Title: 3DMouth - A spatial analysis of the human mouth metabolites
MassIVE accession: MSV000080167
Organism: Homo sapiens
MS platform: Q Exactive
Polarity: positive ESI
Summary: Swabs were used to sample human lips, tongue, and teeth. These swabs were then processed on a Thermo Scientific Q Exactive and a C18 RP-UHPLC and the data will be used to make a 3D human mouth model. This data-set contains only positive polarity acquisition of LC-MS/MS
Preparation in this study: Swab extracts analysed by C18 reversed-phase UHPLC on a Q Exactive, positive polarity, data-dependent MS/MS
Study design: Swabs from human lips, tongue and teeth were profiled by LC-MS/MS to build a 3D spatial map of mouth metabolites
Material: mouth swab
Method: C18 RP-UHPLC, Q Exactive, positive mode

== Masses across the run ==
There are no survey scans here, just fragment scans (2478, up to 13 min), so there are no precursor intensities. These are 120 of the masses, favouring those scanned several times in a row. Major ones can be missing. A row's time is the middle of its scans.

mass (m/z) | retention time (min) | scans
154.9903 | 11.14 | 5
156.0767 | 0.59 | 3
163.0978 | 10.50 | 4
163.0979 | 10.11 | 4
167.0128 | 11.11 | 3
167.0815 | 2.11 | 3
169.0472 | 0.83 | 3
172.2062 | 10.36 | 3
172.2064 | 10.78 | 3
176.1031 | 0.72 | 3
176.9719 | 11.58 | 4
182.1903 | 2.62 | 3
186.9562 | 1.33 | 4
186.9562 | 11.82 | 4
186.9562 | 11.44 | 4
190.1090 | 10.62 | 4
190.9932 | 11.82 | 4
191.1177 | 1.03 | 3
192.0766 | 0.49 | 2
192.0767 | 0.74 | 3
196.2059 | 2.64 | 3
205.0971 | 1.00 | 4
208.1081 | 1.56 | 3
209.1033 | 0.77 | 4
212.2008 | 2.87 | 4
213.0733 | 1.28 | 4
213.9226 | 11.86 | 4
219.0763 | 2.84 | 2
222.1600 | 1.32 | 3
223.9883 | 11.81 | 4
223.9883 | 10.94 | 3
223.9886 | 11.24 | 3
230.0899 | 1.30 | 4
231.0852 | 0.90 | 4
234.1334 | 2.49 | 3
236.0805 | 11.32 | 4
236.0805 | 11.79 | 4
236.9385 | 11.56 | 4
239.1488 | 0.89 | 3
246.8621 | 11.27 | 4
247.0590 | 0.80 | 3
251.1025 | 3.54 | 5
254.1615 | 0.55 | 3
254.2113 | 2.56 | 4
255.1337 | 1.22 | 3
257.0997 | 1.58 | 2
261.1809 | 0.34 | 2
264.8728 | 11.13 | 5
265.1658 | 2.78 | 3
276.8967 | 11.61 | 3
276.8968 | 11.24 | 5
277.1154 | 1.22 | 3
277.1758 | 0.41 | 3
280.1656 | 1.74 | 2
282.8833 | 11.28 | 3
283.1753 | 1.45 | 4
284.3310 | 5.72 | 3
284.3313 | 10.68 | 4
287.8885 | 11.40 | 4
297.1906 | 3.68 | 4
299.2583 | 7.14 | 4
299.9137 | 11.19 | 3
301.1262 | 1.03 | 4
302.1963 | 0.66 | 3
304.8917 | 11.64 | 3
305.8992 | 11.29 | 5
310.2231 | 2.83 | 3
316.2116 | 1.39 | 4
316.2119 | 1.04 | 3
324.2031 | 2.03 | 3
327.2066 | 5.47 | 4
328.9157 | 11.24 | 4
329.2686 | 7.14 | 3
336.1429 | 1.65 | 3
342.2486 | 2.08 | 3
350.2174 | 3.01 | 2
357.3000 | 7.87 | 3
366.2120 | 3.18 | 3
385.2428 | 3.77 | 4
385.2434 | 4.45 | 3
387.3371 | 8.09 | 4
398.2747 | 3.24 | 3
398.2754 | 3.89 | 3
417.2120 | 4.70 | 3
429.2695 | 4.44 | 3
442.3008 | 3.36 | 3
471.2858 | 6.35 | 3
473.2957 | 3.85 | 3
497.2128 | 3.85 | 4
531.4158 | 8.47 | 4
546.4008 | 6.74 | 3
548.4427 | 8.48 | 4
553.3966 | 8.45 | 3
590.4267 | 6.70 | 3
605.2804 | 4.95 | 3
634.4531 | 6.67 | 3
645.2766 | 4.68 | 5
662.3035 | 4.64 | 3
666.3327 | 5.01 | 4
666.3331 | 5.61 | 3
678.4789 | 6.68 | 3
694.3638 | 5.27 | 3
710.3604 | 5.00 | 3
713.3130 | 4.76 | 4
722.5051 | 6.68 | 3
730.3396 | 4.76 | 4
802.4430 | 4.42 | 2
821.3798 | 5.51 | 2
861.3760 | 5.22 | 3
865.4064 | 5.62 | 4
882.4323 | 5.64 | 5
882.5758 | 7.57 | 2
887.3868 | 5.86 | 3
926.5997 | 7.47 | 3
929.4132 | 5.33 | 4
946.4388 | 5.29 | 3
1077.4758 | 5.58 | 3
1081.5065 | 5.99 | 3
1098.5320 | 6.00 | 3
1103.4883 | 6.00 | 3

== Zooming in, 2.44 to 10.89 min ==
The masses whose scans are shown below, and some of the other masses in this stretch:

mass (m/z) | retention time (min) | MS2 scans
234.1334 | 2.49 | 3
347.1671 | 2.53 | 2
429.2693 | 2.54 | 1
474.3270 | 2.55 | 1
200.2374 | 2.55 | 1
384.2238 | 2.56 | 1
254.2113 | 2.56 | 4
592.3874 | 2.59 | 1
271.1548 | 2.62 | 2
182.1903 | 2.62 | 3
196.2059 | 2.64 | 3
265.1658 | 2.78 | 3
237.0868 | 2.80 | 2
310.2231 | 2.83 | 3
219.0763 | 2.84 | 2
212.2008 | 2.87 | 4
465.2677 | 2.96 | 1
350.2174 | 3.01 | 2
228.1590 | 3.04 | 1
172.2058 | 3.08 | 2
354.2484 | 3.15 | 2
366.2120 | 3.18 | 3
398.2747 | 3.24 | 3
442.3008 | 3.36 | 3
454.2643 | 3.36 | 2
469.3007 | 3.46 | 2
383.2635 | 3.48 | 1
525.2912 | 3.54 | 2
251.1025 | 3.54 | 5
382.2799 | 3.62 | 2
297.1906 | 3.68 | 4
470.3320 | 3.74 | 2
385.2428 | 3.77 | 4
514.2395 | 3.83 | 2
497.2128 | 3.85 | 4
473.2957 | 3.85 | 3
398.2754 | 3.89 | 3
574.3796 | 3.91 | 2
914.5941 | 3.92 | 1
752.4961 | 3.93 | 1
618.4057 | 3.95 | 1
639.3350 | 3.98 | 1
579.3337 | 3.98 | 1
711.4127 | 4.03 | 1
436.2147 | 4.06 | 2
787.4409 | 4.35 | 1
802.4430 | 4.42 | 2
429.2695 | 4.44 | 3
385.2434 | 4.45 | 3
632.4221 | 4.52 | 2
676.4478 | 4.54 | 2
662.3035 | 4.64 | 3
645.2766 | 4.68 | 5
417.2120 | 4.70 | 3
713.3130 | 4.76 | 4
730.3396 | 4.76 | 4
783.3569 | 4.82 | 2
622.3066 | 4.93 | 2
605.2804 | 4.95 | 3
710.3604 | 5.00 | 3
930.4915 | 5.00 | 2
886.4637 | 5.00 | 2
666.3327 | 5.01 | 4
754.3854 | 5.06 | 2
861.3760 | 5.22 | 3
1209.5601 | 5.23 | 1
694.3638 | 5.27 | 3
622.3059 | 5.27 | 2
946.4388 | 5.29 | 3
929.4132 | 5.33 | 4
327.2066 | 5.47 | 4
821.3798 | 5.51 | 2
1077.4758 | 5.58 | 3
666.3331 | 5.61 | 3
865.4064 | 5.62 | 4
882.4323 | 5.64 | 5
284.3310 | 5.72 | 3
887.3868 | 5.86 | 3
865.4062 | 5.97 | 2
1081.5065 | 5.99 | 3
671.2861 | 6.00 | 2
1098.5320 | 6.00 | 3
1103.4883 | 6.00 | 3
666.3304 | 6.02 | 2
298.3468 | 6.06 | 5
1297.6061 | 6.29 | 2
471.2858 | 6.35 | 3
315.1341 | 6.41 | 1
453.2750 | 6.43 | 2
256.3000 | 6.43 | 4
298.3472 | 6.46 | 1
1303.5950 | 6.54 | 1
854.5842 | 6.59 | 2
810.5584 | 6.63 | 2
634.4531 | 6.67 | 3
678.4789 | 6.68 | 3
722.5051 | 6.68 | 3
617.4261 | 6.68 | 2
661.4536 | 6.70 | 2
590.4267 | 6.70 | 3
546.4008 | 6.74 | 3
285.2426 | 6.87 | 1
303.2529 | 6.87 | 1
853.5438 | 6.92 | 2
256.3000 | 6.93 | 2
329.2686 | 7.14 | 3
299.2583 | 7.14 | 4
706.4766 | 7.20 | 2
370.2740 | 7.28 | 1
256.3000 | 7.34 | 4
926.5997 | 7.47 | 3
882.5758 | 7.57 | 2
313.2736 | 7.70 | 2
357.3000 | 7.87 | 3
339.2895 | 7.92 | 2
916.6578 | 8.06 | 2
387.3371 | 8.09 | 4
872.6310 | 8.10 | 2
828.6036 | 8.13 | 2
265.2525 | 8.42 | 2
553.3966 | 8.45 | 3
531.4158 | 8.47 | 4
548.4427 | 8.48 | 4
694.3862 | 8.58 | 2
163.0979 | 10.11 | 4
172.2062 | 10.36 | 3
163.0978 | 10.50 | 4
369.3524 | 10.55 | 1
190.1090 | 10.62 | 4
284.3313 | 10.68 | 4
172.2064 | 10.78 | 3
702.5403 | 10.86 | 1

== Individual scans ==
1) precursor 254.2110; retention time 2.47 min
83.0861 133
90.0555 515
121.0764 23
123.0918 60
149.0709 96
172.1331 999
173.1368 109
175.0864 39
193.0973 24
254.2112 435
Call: Ion formula probably C15H28NO2+. A better scan would help confirm this.
Fragment ions: 83.0861 C6H11+ loss of C9H17NO2; 90.0555 C3H8NO2+ loss of C12H20; 172.1331 C9H18NO2+ loss of C6H10; 254.2112 C15H28NO2+ (precursor)

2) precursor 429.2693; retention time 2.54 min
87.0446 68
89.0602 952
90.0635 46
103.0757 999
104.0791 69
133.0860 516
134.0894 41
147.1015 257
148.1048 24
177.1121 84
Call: Likely nonaethylene glycol monomethyl ether, COCCOCCOCCOCCOCCOCCOCCOCCOCCO (C19H40O10, [M+H]+). Likely class: Organooxygen compounds.
Fragment ions: 87.0446 C4H7O2+; 89.0602 C4H9O2+; 103.0757 C5H11O2+ from *CCOCCOC; 147.1015 C7H15O3+ from *CCOCCOCCOC; 177.1121 C8H17O4+
Chance of each structure for C19H40O10 [M+H]+: nonaethylene glycol monomethyl ether, COCCOCCOCCOCCOCCOCCOCCOCCOCCO, p=0.76; not listed, p=0.24

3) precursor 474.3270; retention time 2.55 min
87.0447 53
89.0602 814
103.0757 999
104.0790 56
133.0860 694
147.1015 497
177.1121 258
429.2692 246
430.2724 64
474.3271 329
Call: C21H48NO10+; most likely C21H44O10 as [M+NH4]+. No structure assigned. Likely class: Organooxygen compounds. A better scan would help confirm this.
Fragment ions: 87.0447 C4H7O2+; 89.0602 C4H9O2+; 103.0757 C5H11O2+; 147.1015 C7H15O3+; 177.1121 C8H17O4+; 429.2692 C19H41O10+ loss of C2H7N; 474.3271 C21H48NO10+ (precursor)

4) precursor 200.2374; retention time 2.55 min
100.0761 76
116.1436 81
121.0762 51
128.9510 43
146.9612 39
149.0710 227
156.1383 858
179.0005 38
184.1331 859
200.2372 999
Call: Ion formula probably C13H30N+. Much of the strong signal is not assigned to this ion.

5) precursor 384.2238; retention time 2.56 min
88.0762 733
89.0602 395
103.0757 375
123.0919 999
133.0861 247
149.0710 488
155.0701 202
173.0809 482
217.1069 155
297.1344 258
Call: Ion formula probably C16H34NO9+. A better scan would help confirm this.
Fragment ions: 89.0602 C4H9O2+; 103.0757 C5H11O2+

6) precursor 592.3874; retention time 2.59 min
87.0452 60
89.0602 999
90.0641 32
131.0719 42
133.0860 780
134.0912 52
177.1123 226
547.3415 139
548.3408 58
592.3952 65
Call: C26H58NO13+; most likely C26H54O13 as [M+NH4]+. No structure assigned. Likely class: Organooxygen compounds.
Fragment ions: 87.0452 C4H7O2+; 89.0602 C4H9O2+; 177.1123 C8H17O4+; 592.3952 C26H58NO13+ (precursor)
Chance of each structure for C26H54O13 [M+NH4]+: CCOCCOCCOCCOCCOCCOCCOCCOCCOCCOCCOCCOCCO, p=0.43; OCCOCCOCCOCCOCCOCCCCOCCOCCOCCOCCOCCOCCO, p=0.05; not listed, p=0.52

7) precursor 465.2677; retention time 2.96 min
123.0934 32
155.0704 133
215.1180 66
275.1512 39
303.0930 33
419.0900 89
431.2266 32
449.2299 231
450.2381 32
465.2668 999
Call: Ion formula C20H42NaO10+; adduct and structure open. Another ion of the same compound would help confirm this.

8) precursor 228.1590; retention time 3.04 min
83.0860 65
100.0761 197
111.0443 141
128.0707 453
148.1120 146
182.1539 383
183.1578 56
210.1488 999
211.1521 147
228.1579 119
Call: C12H22NO3+; most likely C12H21NO3 as [M+H]+. No structure assigned. Likely class: Fatty Acyls.
Fragment ions: 83.0860 C6H11+ loss of C6H11NO3; 100.0761 C5H10NO+ loss of C7H12O2; 111.0443 C6H7O2+ loss of C6H15NO; 128.0707 C6H10NO2+ loss of C6H12O; 148.1120 C10H14N+; 182.1539 C11H20NO+ loss of CH2O2; 210.1488 C12H20NO2+ loss of H2O; 228.1579 C12H22NO3+ (precursor)
Chance of each structure for C12H21NO3 [M+H]+: 6-(cyclohexylamino)-6-oxohexanoic acid, O=C(O)CCCCC(=O)NC1CCCCC1, p=0.24; not listed, p=0.76

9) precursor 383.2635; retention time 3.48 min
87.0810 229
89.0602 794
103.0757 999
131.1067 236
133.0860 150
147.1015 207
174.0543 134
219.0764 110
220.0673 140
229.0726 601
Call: C18H39O8+; most likely C18H38O8 as [M+H]+. No structure assigned. Likely class: Organooxygen compounds.
Fragment ions: 87.0810 C5H11O+; 89.0602 C4H9O2+; 103.0757 C5H11O2+; 131.1067 C7H15O2+; 147.1015 C7H15O3+
Chance of each structure for C18H38O8 [M+H]+: CCCOCCOCCOCCOCCOCCOCCOCCOC, p=0.51; COCCOCCOCCOCCOCCOCCOCCOC(C)C, p=0.13; not listed, p=0.36

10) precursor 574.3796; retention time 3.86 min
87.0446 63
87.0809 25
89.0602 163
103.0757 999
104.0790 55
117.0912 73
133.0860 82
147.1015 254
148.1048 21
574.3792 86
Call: Tentatively C=CCOCCOCCOCCOCCOCCOCCOCCOCCOCCOCCOCCOC (C26H52O12, [M+NH4]+). Likely class: Organooxygen compounds.
Fragment ions: 87.0446 C4H7O2+; 89.0602 C4H9O2+; 103.0757 C5H11O2+; 117.0912 C6H13O2+; 147.1015 C7H15O3+; 574.3792 C26H56NO12+ (precursor)
Chance of each structure for C26H52O12 [M+NH4]+: C=CCOCCOCCOCCOCCOCCOCCOCCOCCOCCOCCOCCOC, p=0.50; COCCOCCOCCOCCOCCOCCOCCOCCOCCOCCOC1CCCCO1, p=0.06; COCCOCCOCCOCCOCCOCCOCCOCCOCCOCCC(=O)OC(C)(C)C, p=0.05; not listed, p=0.39

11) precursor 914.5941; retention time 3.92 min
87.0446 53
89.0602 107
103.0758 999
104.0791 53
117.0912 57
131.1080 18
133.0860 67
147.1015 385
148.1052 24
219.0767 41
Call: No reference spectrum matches. No formula scored well. Small ions: 89.0602 C4H9O2+, 87.0446 C4H7O2+.

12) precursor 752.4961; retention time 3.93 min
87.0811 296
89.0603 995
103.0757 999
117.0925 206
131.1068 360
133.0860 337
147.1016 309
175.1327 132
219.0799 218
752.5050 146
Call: C34H74NO16+; most likely C34H70O16 as [M+NH4]+. No structure assigned. Likely class: Organooxygen compounds.
Fragment ions: 87.0811 C5H11O+; 89.0603 C4H9O2+; 103.0757 C5H11O2+; 131.1068 C7H15O2+; 147.1016 C7H15O3+; 175.1327 C9H19O3+; 219.0799 C16H11O+; 752.5050 C34H74NO16+ (precursor)
Chance of each structure for C34H70O16 [M+NH4]+: CCCOCCOCCOCCOCCOCCOCCOCCOCCOCCOCCOCCOCCOCCOCCOCCOC, p=0.24; COCCOCCOCCOCCOCCOCCOCCOCCOCCOCCOCCOCCOCCOCCOCCOC(C)C (in silico), p=0.05; not listed, p=0.71

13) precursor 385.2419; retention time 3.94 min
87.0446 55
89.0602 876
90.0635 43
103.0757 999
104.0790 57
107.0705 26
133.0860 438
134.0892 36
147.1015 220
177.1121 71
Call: Tentatively COCCOCCOCCOCCOCCOCCOCCOCCO (C17H36O9, [M+H]+). Likely class: Organooxygen compounds.
Fragment ions: 87.0446 C4H7O2+; 89.0602 C4H9O2+; 103.0757 C5H11O2+; 147.1015 C7H15O3+; 177.1121 C8H17O4+
Chance of each structure for C17H36O9 [M+H]+: COCCOCCOCCOCCOCCOCCOCCOCCO, p=0.53; not listed, p=0.47

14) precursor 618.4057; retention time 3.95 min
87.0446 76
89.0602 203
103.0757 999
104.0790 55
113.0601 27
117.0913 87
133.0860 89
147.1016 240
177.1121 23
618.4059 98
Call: Tentatively C=CCOCCOCCOCCOCCOCCOCCOCCOCCOCCOCCOCCOCCOC (C28H56O13, [M+NH4]+). Likely class: Organooxygen compounds.
Fragment ions: 87.0446 C4H7O2+; 89.0602 C4H9O2+; 103.0757 C5H11O2+; 117.0913 C6H13O2+; 147.1016 C7H15O3+; 618.4059 C28H60NO13+ (precursor)
Chance of each structure for C28H56O13 [M+NH4]+: C=CCOCCOCCOCCOCCOCCOCCOCCOCCOCCOCCOCCOCCOC, p=0.56; COCCOCCOCCOCCOCCOCCOCCOCCOCCOCCOCCOC1CCCCO1, p=0.05; C=COCCCOCCOCCOCCOCCOCCOCCOCCOCCOCCOCCOCCOC, p=0.03; not listed, p=0.36

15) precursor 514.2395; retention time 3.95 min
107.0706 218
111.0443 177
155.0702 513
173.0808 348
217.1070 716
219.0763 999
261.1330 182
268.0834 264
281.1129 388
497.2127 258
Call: Ion formula probably C23H36N3O10+.
Fragment ions: 107.0706 C4H11O3+; 111.0443 C6H7O2+; 217.1070 C10H17O5+; 219.0763 C11H11N2O3+; 261.1330 C12H21O6+; 268.0834 C12H14NO6+; 281.1129 C13H17N2O5+; 497.2127 C23H33N2O10+ loss of NH3

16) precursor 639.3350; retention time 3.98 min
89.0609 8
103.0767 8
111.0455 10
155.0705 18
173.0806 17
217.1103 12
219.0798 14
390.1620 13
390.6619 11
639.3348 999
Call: Elutes with scan 14, and together they fit one molecule, C28H56O13, as [M+NH4]+ there and [M+K]+ here. Tentatively C=CCOCCOCCOCCOCCOCCOCCOCCOCCOCCOCCOCCOCCOC (C28H56O13, [M+K]+). Likely class: Organooxygen compounds. Another ion of the same compound would help confirm this.
Fragment ions: 89.0609 C4H9O2+; 639.3348 C28H56KO13+ (precursor)

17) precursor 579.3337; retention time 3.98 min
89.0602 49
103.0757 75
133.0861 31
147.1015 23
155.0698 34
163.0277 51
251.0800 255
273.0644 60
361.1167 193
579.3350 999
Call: Appears at about the same time as scan 10, and together they fit one molecule, C26H52O12, as [M+NH4]+ there and [M+Na]+ here. So this ion is probably C26H52NaO12+.

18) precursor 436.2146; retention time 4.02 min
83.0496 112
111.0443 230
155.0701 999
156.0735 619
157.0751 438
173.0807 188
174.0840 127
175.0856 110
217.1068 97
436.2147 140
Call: Reads as magnesium adduct ion (MgC16H34N3O9+).

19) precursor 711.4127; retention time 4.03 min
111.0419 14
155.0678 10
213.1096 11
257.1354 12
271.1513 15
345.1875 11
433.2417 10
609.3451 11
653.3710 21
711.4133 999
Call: Ion formula probably C32H64NaO15+.
Fragment ions: 111.0419 C4H8NaO2+; 213.1096 C9H18NaO4+; 257.1354 C11H22NaO5+; 271.1513 C12H24NaO5+; 433.2417 C19H38NaO9+; 609.3451 C27H54NaO13+ loss of C5H10O2; 653.3710 C29H58NaO14+ loss of C3H6O; 711.4133 C32H64NaO15+ (precursor)
Chance of each structure for C32H64O15 [M+Na]+: C=CCOCCOCCOCCOCCOCCOCCOCCOCCOCCOCCOCCOCCOCCOCCOC, p=0.23; not listed, p=0.77

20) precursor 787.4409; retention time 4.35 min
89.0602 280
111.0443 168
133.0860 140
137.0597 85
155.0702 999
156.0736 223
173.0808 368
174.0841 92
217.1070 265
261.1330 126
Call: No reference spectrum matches. No formula scored well. Small ions: 89.0602 C4H9O2+.

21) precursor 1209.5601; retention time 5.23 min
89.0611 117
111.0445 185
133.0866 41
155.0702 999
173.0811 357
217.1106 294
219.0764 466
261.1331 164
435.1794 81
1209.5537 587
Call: Ion formula probably C56H89O28+. Another ion of the same compound would help confirm this.
Fragment ions: 111.0445 C6H7O2+; 261.1331 C12H21O6+; 435.1794 C26H27O6+; 1209.5537 C56H89O28+ (precursor)

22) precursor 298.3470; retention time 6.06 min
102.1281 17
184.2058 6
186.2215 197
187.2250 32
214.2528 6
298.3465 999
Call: Ion formula C20H44N+; adduct and structure open. Likely class: Organonitrogen compounds.
Fragment ions: 102.1281 C6H16N+ loss of C14H28; 186.2215 C12H28N+ loss of C8H16; 298.3465 C20H44N+ (precursor)

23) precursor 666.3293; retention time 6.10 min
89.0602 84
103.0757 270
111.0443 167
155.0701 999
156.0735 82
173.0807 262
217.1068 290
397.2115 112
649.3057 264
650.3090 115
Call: C30H52NO15+; most likely C30H48O15 as [M+NH4]+. No structure assigned. Likely class: Carboxylic acids and derivatives.
Fragment ions: 89.0602 C4H9O2+; 103.0757 C5H11O2+; 111.0443 C6H7O2+; 217.1068 C10H17O5+; 397.2115 C20H31NO7+•; 649.3057 C30H49O15+ loss of NH3
Chance of each structure for C30H48O15 [M+NH4]+: O=C1CCCCC(=O)OCCOCCOC(=O)CCCCC(=O)OCCOCCOC(=O)CCCCC(=O)OCCOCCO1 (in silico), p=0.21; not listed, p=0.79

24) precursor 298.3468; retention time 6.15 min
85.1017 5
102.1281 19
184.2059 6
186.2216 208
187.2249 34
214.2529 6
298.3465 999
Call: Ion formula C20H44N+; adduct and structure open. Likely class: Organonitrogen compounds.
Fragment ions: 102.1281 C6H16N+ loss of C14H28; 186.2216 C12H28N+ loss of C8H16; 298.3465 C20H44N+ (precursor)

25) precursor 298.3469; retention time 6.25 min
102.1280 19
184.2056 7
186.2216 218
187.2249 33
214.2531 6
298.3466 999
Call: Ion formula C20H44N+; adduct and structure open. Likely class: Organonitrogen compounds.
Fragment ions: 102.1280 C6H16N+ loss of C14H28; 186.2216 C12H28N+ loss of C8H16; 298.3466 C20H44N+ (precursor)

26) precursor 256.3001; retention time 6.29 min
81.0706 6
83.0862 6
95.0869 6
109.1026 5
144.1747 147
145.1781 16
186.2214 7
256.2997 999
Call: Ion formula C17H38N+; adduct and structure open. Likely class: Organonitrogen compounds.
Fragment ions: 83.0862 C6H11+; 144.1747 C9H22N+ loss of C8H16; 186.2214 C12H28N+ loss of C5H10; 256.2997 C17H38N+ (precursor)

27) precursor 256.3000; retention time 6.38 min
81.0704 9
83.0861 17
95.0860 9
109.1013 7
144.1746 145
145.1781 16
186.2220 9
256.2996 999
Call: Ion formula C17H38N+; adduct and structure open. Likely class: Organonitrogen compounds.
Fragment ions: 83.0861 C6H11+; 144.1746 C9H22N+ loss of C8H16; 186.2220 C12H28N+ loss of C5H10; 256.2996 C17H38N+ (precursor)

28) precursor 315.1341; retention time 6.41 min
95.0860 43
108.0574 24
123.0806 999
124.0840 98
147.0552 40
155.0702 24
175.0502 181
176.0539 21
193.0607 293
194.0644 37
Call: Ion formula probably C17H19N2O4+.
Fragment ions: 95.0860 C7H11+; 123.0806 C8H11O+ loss of C9H8N2O3; 175.0502 C9H7N2O2+ loss of C8H12O2; 193.0607 C9H9N2O3+ loss of C8H10O

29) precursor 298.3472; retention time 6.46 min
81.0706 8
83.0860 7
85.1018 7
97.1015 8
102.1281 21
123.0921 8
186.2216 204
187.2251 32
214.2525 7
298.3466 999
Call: Ion formula C20H44N+; adduct and structure open. Likely class: Organonitrogen compounds.
Fragment ions: 102.1281 C6H16N+ loss of C14H28; 186.2216 C12H28N+ loss of C8H16; 298.3466 C20H44N+ (precursor)

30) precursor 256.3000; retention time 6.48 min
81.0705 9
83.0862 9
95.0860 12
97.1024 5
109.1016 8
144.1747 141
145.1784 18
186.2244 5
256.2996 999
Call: Ion formula C17H38N+; adduct and structure open. Likely class: Organonitrogen compounds.
Fragment ions: 83.0862 C6H11+; 144.1747 C9H22N+ loss of C8H16; 256.2996 C17H38N+ (precursor)

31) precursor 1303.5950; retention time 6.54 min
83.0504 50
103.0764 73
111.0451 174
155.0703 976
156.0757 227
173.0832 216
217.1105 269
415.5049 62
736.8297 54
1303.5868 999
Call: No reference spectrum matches. No formula scored well. Small ions: 111.0451 C6H7O2+, 103.0764 C5H11O2+.

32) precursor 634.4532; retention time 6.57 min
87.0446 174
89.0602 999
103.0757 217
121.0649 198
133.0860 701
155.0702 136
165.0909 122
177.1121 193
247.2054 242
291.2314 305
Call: [M+NH4]+ of C33H60O10. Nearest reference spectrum Nonoxynol-9, C(COCCO)OCCOCCOCCOCCOCCOCCOCCOc1ccc(CCCCCCCCC)cc1; the fit is partial, so an isomer is as likely. Compound class: Phenol ethers.
Fragment ions: 87.0446 C4H7O2+; 89.0602 C4H9O2+; 121.0649 C8H9O+; 165.0909 C10H13O2+; 177.1121 C8H17O4+; 247.2054 C17H27O+; 291.2314 C19H31O2+

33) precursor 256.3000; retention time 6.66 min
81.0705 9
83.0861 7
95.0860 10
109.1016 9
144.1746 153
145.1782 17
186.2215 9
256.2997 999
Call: Ion formula C17H38N+; adduct and structure open. Likely class: Organonitrogen compounds.
Fragment ions: 83.0861 C6H11+; 144.1746 C9H22N+ loss of C8H16; 186.2215 C12H28N+ loss of C5H10; 256.2997 C17H38N+ (precursor)

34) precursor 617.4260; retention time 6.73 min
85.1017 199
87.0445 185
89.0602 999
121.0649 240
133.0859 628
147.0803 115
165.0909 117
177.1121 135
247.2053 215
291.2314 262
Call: Comes out with scan 32, and the two masses fit one molecule, C33H60O10, as [M+NH4]+ there and [M+H]+ here. Nonoxynol-9, CCCCCCCCCc1ccc(OCCOCCOCCOCCOCCOCCOCCOCCOCCO)cc1 or a close isomer (C33H60O10, [M+H]+). Likely class: Phenol ethers.
Fragment ions: 85.1017 C6H13+; 87.0445 C4H7O2+; 89.0602 C4H9O2+; 121.0649 C8H9O+; 147.0803 C10H11O+; 165.0909 C10H13O2+; 177.1121 C8H17O4+; 247.2053 C17H27O+; 291.2314 C19H31O2+
Chance of each structure for C33H60O10 [M+H]+: Nonoxynol-9, CCCCCCCCCc1ccc(OCCOCCOCCOCCOCCOCCOCCOCCOCCO)cc1, p=0.38; CCC(C)CC(C)(CC)c1ccc(OCCOCCOCCOCCOCCOCCOCCOCCOCCO)cc1, p=0.13; CCC(C)CCC(CC)c1ccc(OCCOCCOCCOCCOCCOCCOCCOCCOCCO)cc1, p=0.09; CCCCCCC(C)(C)c1ccc(OCCOCCOCCOCCOCCOCCOCCOCCOCCO)cc1, p=0.06; not listed, p=0.34

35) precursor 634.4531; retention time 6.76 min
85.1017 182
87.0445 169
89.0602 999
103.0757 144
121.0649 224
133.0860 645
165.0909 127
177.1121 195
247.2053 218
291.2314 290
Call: Elutes with scan 34, and together they fit one molecule, C33H60O10, as [M+H]+ there and [M+NH4]+ here. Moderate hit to Nonoxynol-9, CCCCCCCCCc1ccc(OCCOCCOCCOCCOCCOCCOCCOCCOCCO)cc1; C33H60O10 as [M+NH4]+. The formula is firmer than the structure. Class: Benzenoids / Phenol ethers.
Fragment ions: 85.1017 C6H13+; 87.0445 C4H7O2+; 89.0602 C4H9O2+; 121.0649 C8H9O+; 165.0909 C10H13O2+; 177.1121 C8H17O4+; 247.2053 C17H27O+; 291.2314 C19H31O2+

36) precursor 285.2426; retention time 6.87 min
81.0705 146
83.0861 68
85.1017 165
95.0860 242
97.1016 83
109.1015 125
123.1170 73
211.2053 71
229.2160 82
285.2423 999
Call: Ion formula C17H33O3+; adduct and structure open.
Fragment ions: 81.0705 C6H9+; 83.0861 C6H11+; 85.1017 C6H13+; 95.0860 C7H11+ loss of C10H22O3; 97.1016 C7H13+ loss of C10H20O3; 109.1015 C8H13+ loss of C9H20O3; 123.1170 C9H15+ loss of C8H18O3; 211.2053 C14H27O+ loss of C3H6O2; 229.2160 C14H29O2+ loss of C3H4O; 285.2423 C17H33O3+ (precursor)

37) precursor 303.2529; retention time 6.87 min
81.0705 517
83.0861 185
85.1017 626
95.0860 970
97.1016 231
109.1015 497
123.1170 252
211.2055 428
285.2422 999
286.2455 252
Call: Level 3: C17H34O4 | [M+H]+ | MG 14:0 or isomer. Belongs to monoacylglycerol.
Fragment ions: 81.0705 C6H9+; 83.0861 C6H11+; 85.1017 C6H13+; 95.0860 C7H11+; 97.1016 C7H13+; 109.1015 C8H13+; 123.1170 C9H15+; 211.2055 C14H27O+ loss of C3H8O3; 285.2422 C17H33O3+ loss of H2O

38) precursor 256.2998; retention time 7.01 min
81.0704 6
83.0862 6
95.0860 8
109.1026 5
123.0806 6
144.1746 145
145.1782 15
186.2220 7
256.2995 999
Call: Ion formula C17H38N+; adduct and structure open. Likely class: Organonitrogen compounds.
Fragment ions: 83.0862 C6H11+; 144.1746 C9H22N+ loss of C8H16; 186.2220 C12H28N+ loss of C5H10; 256.2995 C17H38N+ (precursor)

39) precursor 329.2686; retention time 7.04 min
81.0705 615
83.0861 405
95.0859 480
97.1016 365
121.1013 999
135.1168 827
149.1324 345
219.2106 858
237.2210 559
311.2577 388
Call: C19H37O4+; most likely C19H36O4 as [M+H]+. No structure assigned. Likely class: Glycerolipids.
Fragment ions: 81.0705 C6H9+; 83.0861 C6H11+; 95.0859 C7H11+; 97.1016 C7H13+; 121.1013 C9H13+; 135.1168 C10H15+; 149.1324 C11H17+; 219.2106 C16H27+; 237.2210 C16H29O+ loss of C3H8O3; 311.2577 C19H35O3+ loss of H2O

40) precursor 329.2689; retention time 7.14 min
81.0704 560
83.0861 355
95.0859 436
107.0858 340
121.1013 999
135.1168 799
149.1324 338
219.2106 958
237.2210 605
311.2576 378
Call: C19H37O4+; most likely C19H36O4 as [M+H]+. No structure assigned. Likely class: Glycerolipids.
Fragment ions: 81.0704 C6H9+; 83.0861 C6H11+; 95.0859 C7H11+; 107.0858 C8H11+; 121.1013 C9H13+; 135.1168 C10H15+; 149.1324 C11H17+; 219.2106 C16H27+; 237.2210 C16H29O+ loss of C3H8O3; 311.2576 C19H35O3+ loss of H2O

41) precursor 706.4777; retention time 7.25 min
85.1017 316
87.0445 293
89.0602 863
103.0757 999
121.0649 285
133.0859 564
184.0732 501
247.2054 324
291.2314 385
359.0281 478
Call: [M+H]+ of PC O-32:7, C40H68NO7P (rule-based lipid annotation).
Fragment ions: 85.1017 C6H13+; 87.0445 C4H7O2+; 103.0757 C5H11O2+; 121.0649 C8H9O+; 184.0732 C5H15NO4P+; 247.2054 C17H27O+; 291.2314 C19H31O2+

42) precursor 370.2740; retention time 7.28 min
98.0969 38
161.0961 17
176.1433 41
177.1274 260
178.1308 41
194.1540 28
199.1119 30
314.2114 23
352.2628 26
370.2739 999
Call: Ion formula C24H36NO2+; adduct and structure open. Likely class: Benzene and substituted derivatives.
Fragment ions: 98.0969 C6H12N+; 161.0961 C11H13O+; 176.1433 C12H18N+ loss of C12H18O2; 177.1274 C12H17O+ loss of C12H19NO; 194.1540 C12H20NO+ loss of C12H16O; 199.1119 C14H15O+ loss of C10H21NO; 314.2114 C20H28NO2+ loss of C4H8; 352.2628 C24H34NO+ loss of H2O; 370.2739 C24H36NO2+ (precursor)

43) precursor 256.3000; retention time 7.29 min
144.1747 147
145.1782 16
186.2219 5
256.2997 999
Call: Ion formula C17H38N+; adduct and structure open. Likely class: Organonitrogen compounds.
Fragment ions: 144.1747 C9H22N+ loss of C8H16; 256.2997 C17H38N+ (precursor)

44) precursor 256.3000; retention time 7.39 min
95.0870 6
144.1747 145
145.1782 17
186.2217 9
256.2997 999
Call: Ion formula C17H38N+; adduct and structure open. Likely class: Organonitrogen compounds.
Fragment ions: 144.1747 C9H22N+ loss of C8H16; 186.2217 C12H28N+ loss of C5H10; 256.2997 C17H38N+ (precursor)

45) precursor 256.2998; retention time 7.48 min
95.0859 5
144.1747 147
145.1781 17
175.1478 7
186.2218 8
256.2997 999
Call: Ion formula C17H38N+; adduct and structure open. Likely class: Organonitrogen compounds.
Fragment ions: 144.1747 C9H22N+ loss of C8H16; 186.2218 C12H28N+ loss of C5H10; 256.2997 C17H38N+ (precursor)

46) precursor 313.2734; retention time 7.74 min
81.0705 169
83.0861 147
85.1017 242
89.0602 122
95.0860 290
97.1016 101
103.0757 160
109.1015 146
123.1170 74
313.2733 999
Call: Ion formula C19H37O3+; adduct and structure open.
Fragment ions: 81.0705 C6H9+; 83.0861 C6H11+; 85.1017 C6H13+; 95.0860 C7H11+; 97.1016 C7H13+; 103.0757 C5H11O2+; 109.1015 C8H13+; 123.1170 C9H15+ loss of C10H22O3; 313.2733 C19H37O3+ (precursor)

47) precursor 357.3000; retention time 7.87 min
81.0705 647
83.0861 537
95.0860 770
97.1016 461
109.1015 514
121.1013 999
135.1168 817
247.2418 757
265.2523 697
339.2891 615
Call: [M+H]+ of MG 18:1, C21H40O4; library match, given at the level the spectrum supports. Belongs to monoacylglycerol.
Fragment ions: 81.0705 C6H9+; 83.0861 C6H11+; 95.0860 C7H11+; 97.1016 C7H13+; 109.1015 C8H13+; 121.1013 C9H13+; 135.1168 C10H15+; 247.2418 C18H31+; 265.2523 C18H33O+ loss of C3H8O3; 339.2891 C21H39O3+ loss of H2O

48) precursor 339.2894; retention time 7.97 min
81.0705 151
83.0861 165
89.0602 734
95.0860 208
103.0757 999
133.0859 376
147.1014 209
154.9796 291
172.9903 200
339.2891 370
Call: Appears at about the same time as scan 47, and the two masses fit one molecule, C21H40O4, as [M+H]+ there and [M+H-H2O]+ here. A weak lead: MG 18:1, C21H40O4, [M+H-H2O]+.
Fragment ions: 81.0705 C6H9+; 83.0861 C6H11+; 95.0860 C7H11+; 103.0757 C5H11O2+; 147.1014 C7H15O3+ loss of C14H24; 339.2891 C21H39O3+ (precursor)

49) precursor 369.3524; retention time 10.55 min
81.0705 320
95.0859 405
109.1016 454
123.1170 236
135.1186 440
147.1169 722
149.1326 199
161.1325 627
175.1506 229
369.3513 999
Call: Ion formula C27H45+; adduct and structure open. Likely class: Steroids and steroid derivatives.
Fragment ions: 81.0705 C6H9+; 95.0859 C7H11+; 109.1016 C8H13+; 123.1170 C9H15+; 147.1169 C11H15+; 149.1326 C11H17+; 161.1325 C12H17+; 369.3513 C27H45+ (precursor)

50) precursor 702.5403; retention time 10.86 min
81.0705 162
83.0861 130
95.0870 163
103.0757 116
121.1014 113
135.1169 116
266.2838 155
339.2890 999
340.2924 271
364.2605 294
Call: Ion formula C39H77NO7P+; adduct and structure open. Likely class: Glycerophospholipids.
Fragment ions: 81.0705 C6H9+; 83.0861 C6H11+; 103.0757 C5H11O2+; 121.1014 C9H13+; 135.1169 C10H15+; 266.2838 C18H36N+; 339.2890 C21H39O3+; 364.2605 C18H39NO4P+

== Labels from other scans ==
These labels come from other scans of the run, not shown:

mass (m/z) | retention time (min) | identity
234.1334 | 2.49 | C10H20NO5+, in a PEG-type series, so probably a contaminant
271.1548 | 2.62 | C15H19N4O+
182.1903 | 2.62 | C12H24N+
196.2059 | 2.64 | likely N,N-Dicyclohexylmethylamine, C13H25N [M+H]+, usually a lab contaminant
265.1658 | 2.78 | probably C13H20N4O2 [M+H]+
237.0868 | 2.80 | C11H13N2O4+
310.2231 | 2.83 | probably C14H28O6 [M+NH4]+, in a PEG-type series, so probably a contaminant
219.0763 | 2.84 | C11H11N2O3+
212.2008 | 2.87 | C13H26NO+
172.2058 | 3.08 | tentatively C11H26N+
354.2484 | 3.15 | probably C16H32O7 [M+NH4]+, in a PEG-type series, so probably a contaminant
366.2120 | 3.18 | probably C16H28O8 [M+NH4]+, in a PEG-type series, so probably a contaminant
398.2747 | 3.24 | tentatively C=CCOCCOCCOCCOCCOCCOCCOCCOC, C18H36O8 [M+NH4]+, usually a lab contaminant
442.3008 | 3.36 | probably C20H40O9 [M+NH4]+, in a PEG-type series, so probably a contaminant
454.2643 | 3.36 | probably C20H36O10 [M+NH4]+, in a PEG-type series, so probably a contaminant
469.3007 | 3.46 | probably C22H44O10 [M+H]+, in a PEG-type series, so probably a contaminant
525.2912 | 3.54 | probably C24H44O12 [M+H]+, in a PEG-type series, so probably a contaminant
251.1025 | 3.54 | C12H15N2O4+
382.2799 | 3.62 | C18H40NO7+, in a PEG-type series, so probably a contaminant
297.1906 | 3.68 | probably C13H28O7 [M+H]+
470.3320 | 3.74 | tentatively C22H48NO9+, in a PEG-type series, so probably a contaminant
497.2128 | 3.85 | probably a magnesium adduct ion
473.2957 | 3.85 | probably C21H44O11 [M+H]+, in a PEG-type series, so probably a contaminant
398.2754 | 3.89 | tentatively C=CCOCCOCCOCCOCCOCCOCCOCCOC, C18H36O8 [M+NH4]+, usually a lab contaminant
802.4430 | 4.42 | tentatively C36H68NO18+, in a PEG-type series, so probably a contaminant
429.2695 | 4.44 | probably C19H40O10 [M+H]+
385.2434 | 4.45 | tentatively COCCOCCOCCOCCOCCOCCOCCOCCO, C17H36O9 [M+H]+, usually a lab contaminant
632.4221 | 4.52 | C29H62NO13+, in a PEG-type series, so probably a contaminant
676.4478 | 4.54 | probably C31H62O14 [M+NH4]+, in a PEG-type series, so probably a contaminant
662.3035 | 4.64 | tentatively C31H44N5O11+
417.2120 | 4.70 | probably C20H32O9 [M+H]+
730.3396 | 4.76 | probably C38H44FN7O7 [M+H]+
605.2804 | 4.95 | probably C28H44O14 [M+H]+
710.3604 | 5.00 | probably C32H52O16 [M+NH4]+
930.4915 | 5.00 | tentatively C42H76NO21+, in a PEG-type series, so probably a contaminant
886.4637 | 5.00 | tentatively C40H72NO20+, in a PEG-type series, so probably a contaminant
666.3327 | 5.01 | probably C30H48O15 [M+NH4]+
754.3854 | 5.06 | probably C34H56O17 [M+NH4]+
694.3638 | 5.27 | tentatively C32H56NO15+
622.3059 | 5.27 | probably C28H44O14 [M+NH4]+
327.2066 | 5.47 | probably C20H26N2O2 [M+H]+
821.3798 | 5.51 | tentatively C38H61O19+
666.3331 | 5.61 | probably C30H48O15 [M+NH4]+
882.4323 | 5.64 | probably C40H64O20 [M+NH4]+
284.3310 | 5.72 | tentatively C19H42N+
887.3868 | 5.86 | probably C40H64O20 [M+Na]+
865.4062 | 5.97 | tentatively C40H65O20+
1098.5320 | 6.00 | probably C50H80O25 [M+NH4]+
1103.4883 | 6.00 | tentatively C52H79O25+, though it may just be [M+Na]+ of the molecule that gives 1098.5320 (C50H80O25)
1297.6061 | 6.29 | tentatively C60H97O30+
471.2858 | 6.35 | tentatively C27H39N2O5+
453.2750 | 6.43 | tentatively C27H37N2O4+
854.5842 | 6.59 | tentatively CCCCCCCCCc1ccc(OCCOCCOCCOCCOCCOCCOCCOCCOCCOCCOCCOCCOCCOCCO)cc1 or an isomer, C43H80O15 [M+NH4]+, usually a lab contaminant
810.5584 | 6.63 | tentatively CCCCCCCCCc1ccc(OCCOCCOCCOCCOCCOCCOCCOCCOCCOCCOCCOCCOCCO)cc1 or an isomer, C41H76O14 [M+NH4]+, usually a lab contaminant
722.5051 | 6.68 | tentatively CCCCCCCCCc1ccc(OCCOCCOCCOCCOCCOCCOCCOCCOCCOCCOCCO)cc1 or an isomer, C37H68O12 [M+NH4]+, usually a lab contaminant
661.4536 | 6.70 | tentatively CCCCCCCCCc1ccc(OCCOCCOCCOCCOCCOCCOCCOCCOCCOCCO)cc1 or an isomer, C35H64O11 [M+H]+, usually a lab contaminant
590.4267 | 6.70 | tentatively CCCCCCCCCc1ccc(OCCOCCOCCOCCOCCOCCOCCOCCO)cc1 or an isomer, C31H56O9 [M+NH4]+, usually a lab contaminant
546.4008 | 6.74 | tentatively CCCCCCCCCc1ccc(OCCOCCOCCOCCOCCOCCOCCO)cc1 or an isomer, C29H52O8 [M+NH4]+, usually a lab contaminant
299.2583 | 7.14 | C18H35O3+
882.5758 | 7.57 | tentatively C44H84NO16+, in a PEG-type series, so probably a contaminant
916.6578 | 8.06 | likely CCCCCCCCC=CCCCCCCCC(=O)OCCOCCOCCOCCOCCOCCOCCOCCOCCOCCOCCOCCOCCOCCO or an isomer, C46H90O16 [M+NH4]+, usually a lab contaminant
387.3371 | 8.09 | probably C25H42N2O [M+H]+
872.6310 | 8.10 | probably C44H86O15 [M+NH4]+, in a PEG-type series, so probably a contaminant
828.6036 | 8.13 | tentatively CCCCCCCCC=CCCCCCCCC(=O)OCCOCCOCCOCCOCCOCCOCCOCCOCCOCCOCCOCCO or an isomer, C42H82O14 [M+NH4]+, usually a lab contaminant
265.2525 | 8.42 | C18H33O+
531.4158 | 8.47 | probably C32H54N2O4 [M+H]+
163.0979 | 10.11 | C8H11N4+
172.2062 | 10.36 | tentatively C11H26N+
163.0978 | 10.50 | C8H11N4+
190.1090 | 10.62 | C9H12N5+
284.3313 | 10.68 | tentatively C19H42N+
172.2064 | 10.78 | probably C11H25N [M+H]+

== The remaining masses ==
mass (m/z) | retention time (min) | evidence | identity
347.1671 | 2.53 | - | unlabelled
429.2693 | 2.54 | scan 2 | likely nonaethylene glycol monomethyl ether, C19H40O10 [M+H]+, usually a lab contaminant
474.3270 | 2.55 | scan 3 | probably C21H44O10 [M+NH4]+, in a PEG-type series, so probably a contaminant
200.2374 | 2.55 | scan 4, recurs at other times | tentatively C13H30N+ (the spectrum may be mixed) (perhaps background, or a peak's tail)
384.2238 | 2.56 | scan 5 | tentatively C16H34NO9+
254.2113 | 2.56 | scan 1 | tentatively C15H28NO2+
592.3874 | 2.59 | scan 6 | probably C26H54O13 [M+NH4]+
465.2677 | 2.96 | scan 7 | probably C20H42NaO10+
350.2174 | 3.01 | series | likely a PEG-type polymer or detergent, one of a series 44.026 Da apart in neutral mass
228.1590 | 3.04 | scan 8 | probably C12H21NO3 [M+H]+
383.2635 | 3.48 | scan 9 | probably C18H38O8 [M+H]+
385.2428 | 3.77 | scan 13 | tentatively COCCOCCOCCOCCOCCOCCOCCOCCO, C17H36O9 [M+H]+, usually a lab contaminant
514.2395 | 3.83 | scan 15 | tentatively C23H36N3O10+
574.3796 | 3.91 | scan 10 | tentatively C=CCOCCOCCOCCOCCOCCOCCOCCOCCOCCOCCOCCOC, C26H52O12 [M+NH4]+, usually a lab contaminant
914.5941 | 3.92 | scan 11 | unlabelled
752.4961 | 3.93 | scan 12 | probably C34H70O16 [M+NH4]+, in a PEG-type series, so probably a contaminant
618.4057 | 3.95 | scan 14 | tentatively C=CCOCCOCCOCCOCCOCCOCCOCCOCCOCCOCCOCCOCCOC, C28H56O13 [M+NH4]+, usually a lab contaminant
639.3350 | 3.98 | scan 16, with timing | probably [M+K]+ of the molecule that gives 618.4057 (tentatively C=CCOCCOCCOCCOCCOCCOCCOCCOCCOCCOCCOCCOCCOC), usually a lab contaminant
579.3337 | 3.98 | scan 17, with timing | probably [M+Na]+ of the molecule that gives 574.3796 (tentatively C=CCOCCOCCOCCOCCOCCOCCOCCOCCOCCOCCOCCOC), usually a lab contaminant
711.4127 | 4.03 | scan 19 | tentatively C32H64NaO15+
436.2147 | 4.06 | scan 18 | probably a magnesium adduct ion
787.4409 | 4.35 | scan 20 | unlabelled
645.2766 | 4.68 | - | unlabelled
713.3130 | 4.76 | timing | probably [M+H-NH3]+ of the molecule that gives 730.3396 (C38H44FN7O7)
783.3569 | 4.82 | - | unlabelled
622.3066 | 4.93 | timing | probably [M+NH4]+ of the molecule that gives 605.2804 (C28H44O14)
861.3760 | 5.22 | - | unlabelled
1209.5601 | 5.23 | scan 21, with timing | probably [2M+H]+ of the molecule that gives 622.3059 (C28H44O14)
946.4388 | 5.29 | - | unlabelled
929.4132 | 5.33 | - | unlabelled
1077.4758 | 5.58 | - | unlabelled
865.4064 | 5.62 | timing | probably [M+H]+ of the molecule that gives 882.4323 (C40H64O20)
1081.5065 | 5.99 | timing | probably [M+H]+ of the molecule that gives 1098.5320 (C50H80O25)
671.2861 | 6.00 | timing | probably [M+Na]+ of the molecule that gives 666.3304 (C30H48O15)
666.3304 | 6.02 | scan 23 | probably C30H48O15 [M+NH4]+
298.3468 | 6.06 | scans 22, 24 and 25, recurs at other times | C20H44N+ (perhaps background, or a peak's tail)
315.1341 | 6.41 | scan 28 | tentatively C17H19N2O4+
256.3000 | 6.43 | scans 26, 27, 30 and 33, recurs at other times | C17H38N+ (perhaps background, or a peak's tail)
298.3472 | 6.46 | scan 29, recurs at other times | C20H44N+ (perhaps background, or a peak's tail)
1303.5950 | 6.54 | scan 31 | unlabelled
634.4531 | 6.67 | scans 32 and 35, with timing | probably [M+NH4]+ of the molecule that gives 617.4261 (Nonoxynol-9 or an isomer), usually a lab contaminant
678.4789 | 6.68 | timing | probably [M+NH4]+ of the molecule that gives 661.4536 (C35H64O11), usually a lab contaminant
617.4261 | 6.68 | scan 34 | Nonoxynol-9 or an isomer, C33H60O10 [M+H]+, usually a lab contaminant
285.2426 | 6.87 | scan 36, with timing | probably [M+H-H2O]+ of the molecule that gives 303.2529 (tentatively MG 14:0 or an isomer)
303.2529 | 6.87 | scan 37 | tentatively MG 14:0 or an isomer, C17H34O4 [M+H]+
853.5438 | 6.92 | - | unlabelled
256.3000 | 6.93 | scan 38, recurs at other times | C17H38N+ (perhaps background, or a peak's tail)
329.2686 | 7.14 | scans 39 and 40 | probably C19H36O4 [M+H]+
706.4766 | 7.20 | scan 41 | PC O-32:7, C40H68NO7P [M+H]+, though it lies in a PEG-type series
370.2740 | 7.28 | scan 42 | C24H36NO2+
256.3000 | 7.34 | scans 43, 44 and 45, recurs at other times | C17H38N+ (perhaps background, or a peak's tail)
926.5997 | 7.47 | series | likely a PEG-type polymer or detergent, one of a series 44.026 Da apart in neutral mass
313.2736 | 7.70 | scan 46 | C19H37O3+
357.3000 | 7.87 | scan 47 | putatively MG 18:1, C21H40O4 [M+H]+
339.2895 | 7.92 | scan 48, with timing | probably [M+H-H2O]+ of the molecule that gives 357.3000 (putatively MG 18:1)
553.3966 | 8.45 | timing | probably [M+Na]+ of the molecule that gives 531.4158 (C32H54N2O4)
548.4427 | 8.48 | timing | probably [M+NH4]+ of the molecule that gives 531.4158 (C32H54N2O4)
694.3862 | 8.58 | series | likely a PEG-type polymer or detergent, one of a series 44.026 Da apart in neutral mass
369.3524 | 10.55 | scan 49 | C27H45+
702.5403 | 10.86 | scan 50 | C39H77NO7P+

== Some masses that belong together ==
- At 3.91 min, 2 masses probably come from one molecule, tentatively C=CCOCCOCCOCCOCCOCCOCCOCCOCCOCCOCCOCCOC (C26H52O12), usually a lab contaminant: 574.3796 [M+NH4]+ and 579.3337 [M+Na]+.
- At 3.95 min, 2 masses probably come from one molecule, tentatively C=CCOCCOCCOCCOCCOCCOCCOCCOCCOCCOCCOCCOCCOC (C28H56O13), usually a lab contaminant: 618.4057 [M+NH4]+ and 639.3350 [M+K]+.
- At 4.76 min, 2 masses probably come from one molecule, C38H44FN7O7: 730.3396 [M+H]+ and 713.3130 [M+H-NH3]+.
- At 4.95 min, 2 masses probably come from one molecule, C28H44O14: 605.2804 [M+H]+ and 622.3066 [M+NH4]+.
- At 5.27 min, 2 masses probably come from one molecule, C28H44O14: 622.3059 [M+NH4]+ and 1209.5601 [2M+H]+.
- At 5.64 min, 2 masses probably come from one molecule, C40H64O20: 882.4323 [M+NH4]+ and 865.4064 [M+H]+.
- At 6.00 min, 2 masses probably come from one molecule, C50H80O25: 1098.5320 [M+NH4]+ and 1081.5065 [M+H]+.
- At 6.02 min, 2 masses probably come from one molecule, C30H48O15: 666.3304 [M+NH4]+ and 671.2861 [M+Na]+.
- At 6.68 min, 2 masses probably come from one molecule, Nonoxynol-9 or an isomer (C33H60O10), usually a lab contaminant: 617.4261 [M+H]+ and 634.4531 [M+NH4]+.
- At 6.70 min, 2 masses probably come from one molecule, tentatively CCCCCCCCCc1ccc(OCCOCCOCCOCCOCCOCCOCCOCCOCCOCCO)cc1 or an isomer (C35H64O11), usually a lab contaminant: 661.4536 [M+H]+ and 678.4789 [M+NH4]+.
- At 6.87 min, 2 masses probably come from one molecule, tentatively MG 14:0 or an isomer (C17H34O4): 303.2529 [M+H]+ and 285.2426 [M+H-H2O]+.
- At 7.87 min, 2 masses probably come from one molecule, putatively MG 18:1 (C21H40O4): 357.3000 [M+H]+ and 339.2895 [M+H-H2O]+.
- At 8.47 min, 3 masses probably come from one molecule, C32H54N2O4: 531.4158 [M+H]+, 553.3966 [M+Na]+ and 548.4427 [M+NH4]+.